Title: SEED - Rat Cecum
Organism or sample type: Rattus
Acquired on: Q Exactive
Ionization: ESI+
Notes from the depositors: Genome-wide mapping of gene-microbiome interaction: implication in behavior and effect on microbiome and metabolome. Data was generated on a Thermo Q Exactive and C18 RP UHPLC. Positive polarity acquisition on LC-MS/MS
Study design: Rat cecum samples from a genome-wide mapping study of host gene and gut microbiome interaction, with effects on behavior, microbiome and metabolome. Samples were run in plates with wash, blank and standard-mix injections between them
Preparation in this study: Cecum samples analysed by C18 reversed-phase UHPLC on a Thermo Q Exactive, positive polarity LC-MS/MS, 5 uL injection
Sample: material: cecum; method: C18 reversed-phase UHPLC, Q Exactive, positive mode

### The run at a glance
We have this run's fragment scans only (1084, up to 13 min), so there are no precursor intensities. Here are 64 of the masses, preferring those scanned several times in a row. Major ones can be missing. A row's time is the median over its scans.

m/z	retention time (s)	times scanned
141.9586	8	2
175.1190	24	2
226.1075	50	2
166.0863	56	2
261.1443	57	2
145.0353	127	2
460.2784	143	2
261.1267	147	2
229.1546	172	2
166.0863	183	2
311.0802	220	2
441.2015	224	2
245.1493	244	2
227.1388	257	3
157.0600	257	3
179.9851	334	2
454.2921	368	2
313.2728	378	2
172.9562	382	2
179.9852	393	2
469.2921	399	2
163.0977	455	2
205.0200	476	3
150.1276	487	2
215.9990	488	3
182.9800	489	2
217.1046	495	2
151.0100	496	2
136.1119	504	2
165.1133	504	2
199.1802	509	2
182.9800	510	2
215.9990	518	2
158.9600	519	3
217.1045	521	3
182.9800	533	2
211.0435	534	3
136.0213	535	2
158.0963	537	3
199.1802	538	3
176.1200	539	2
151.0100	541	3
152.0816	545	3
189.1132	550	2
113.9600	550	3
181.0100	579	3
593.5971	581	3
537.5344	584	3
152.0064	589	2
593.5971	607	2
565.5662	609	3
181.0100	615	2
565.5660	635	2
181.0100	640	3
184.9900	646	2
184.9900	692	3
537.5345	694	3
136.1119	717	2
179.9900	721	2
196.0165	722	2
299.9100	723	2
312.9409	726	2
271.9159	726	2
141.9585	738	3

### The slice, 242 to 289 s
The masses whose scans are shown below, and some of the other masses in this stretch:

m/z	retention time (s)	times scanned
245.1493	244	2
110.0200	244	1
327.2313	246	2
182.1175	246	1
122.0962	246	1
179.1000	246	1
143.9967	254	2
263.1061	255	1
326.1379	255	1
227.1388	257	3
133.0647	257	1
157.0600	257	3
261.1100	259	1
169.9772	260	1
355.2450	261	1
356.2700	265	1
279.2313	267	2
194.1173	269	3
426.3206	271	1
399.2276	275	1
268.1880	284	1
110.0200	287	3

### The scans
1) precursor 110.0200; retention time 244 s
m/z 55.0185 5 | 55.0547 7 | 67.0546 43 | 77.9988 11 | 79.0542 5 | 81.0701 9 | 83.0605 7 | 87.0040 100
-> Reads as inorganic or metal-containing ion. A better scan would help confirm this. Estimated probability 0.90.

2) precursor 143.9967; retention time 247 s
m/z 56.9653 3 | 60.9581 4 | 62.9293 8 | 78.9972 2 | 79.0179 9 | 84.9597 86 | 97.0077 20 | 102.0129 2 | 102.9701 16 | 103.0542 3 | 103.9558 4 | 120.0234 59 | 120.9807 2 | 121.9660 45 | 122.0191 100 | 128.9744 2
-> Reads as inorganic or metal-containing ion. A better scan would help confirm this. Estimated probability 0.78.

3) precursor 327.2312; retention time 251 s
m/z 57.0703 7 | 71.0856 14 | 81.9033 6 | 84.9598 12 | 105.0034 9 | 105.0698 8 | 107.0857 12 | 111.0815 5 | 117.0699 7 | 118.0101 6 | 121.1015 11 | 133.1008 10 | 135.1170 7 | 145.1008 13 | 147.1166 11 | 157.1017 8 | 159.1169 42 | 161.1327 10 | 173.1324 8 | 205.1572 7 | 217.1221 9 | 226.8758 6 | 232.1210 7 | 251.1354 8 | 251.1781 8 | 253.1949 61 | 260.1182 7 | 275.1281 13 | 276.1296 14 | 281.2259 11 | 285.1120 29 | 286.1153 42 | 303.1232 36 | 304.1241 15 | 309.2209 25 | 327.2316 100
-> Tentative composition C22H31O2+. Estimated probability 0.90.
Fragment ions: 57.0703 = C4H9+; 71.0856 = C5H11+; 105.0698 = C8H9+; 107.0857 = C8H11+; 117.0699 = C9H9+; 121.1015 = C9H13+; 133.1008 = C10H13+ loss of C12H18O2; 135.1170 = C10H15+ loss of C12H16O2; 145.1008 = C11H13+ loss of C11H18O2; 147.1166 = C11H15+ loss of C11H16O2; 157.1017 = C12H13+ loss of C10H18O2; 159.1169 = C12H15+ loss of C10H16O2; 161.1327 = C12H17+ loss of C10H14O2; 173.1324 = C13H17+ loss of C9H14O2; 217.1221 = C14H17O2+ loss of C8H14; 253.1949 = C19H25+ loss of C3H6O2; 281.2259 = C21H29+ loss of CH2O2; 309.2209 = C22H29O+ loss of H2O; 327.2316 = C22H31O2+ precursor

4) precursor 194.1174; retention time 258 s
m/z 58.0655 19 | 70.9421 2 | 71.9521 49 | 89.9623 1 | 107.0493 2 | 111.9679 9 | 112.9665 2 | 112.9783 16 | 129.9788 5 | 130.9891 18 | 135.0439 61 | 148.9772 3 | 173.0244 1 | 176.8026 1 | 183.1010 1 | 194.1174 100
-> Ion C11H16NO2+, likely [M]+ of C11H16NO2; structure open.

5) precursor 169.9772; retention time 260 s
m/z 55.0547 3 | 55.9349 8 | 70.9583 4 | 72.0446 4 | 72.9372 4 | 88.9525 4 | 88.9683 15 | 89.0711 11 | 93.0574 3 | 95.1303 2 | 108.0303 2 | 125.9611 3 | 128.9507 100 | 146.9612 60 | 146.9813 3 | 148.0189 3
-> Reads as inorganic or metal-containing ion. Estimated probability 0.80.

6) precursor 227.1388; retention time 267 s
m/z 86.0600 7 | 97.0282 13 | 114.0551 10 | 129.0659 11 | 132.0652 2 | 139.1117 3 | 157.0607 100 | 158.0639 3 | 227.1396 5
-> Likely pentobarbital, CCCC(C)C1(CC)C(=O)NC(=O)NC1=O (C11H18N2O3, [M+H]+). Estimated probability 0.83. Class: Diazines.
Chance of each structure for C11H18N2O3 [M+H]+: pentobarbital, CCCC(C)C1(CC)C(=O)NC(=O)NC1=O: 0.83; 5-ethyl-5-pentan-3-yl-1,3-diazinane-2,4,6-trione, CCC(CC)C1(CC)C(=O)NC(=O)NC1=O: 0.04; Amobarbital, CCC1(CCC(C)C)C(=O)N=C(O)NC1=O: 0.03; something else: 0.10
Fragment ions: 86.0600 = C4H8NO+ loss of C7H11NO2; 97.0282 = C5H5O2+ loss of C6H14N2O; 114.0551 = C5H8NO2+ loss of C6H11NO; 129.0659 = C5H9N2O2+ loss of C6H10O; 157.0607 = C6H9N2O3+ (piece *C1(CC)C(=O)NC(=O)NC1=O); 227.1396 = C11H19N2O3+ precursor

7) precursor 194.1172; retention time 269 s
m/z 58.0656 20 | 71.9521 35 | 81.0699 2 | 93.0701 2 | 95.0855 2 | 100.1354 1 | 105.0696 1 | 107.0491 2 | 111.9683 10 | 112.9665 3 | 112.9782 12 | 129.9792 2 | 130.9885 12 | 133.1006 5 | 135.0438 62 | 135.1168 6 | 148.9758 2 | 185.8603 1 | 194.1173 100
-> Ion C11H16NO2+, likely [M]+ of C11H16NO2; structure open. Estimated probability 0.80.
Chance of each structure for C11H16NO2 [M]+: (4-carboxyphenyl)methyl-trimethylazanium, C[N+](C)(C)Cc1ccc(C(=O)O)cc1: 0.48; (3-carboxyphenyl)methyl-trimethylazanium, C[N+](C)(C)Cc1cccc(C(=O)O)c1: 0.03; something else: 0.49
Fragment ions: 58.0656 = C3H8N+ loss of C8H8O2; 133.1006 = C10H13+ loss of CH3NO2; 135.0438 = C8H7O2+ loss of C3H9N; 135.1168 = C10H15+ loss of CHNO2; 194.1173 = C11H16NO2+ precursor

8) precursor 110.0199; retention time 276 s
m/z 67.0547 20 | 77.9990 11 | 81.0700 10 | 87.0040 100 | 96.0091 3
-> Reads as inorganic or metal-containing ion. A better scan would help confirm this. Estimated probability 0.90.

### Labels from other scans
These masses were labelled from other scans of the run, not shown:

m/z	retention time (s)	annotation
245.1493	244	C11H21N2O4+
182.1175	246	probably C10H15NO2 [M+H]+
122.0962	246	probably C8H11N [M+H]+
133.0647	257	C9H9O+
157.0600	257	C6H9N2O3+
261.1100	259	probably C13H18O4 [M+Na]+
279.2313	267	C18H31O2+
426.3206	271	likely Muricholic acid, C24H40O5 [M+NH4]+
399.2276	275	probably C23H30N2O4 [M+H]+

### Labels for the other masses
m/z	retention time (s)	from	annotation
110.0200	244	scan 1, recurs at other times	probably an inorganic or metal-containing ion (perhaps background, or a peak's tail)
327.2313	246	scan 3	tentatively C22H31O2+
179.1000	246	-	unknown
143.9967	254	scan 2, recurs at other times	probably an inorganic or metal-containing ion (perhaps background, or a peak's tail)
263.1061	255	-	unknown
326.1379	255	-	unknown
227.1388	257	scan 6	likely pentobarbital, C11H18N2O3 [M+H]+
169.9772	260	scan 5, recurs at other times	probably an inorganic or metal-containing ion (perhaps background, or a peak's tail)
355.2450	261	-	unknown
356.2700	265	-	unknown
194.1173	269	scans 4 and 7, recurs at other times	probably C11H16NO2 [M]+ (perhaps background, or a peak's tail)
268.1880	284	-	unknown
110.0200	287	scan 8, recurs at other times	probably an inorganic or metal-containing ion (perhaps background, or a peak's tail)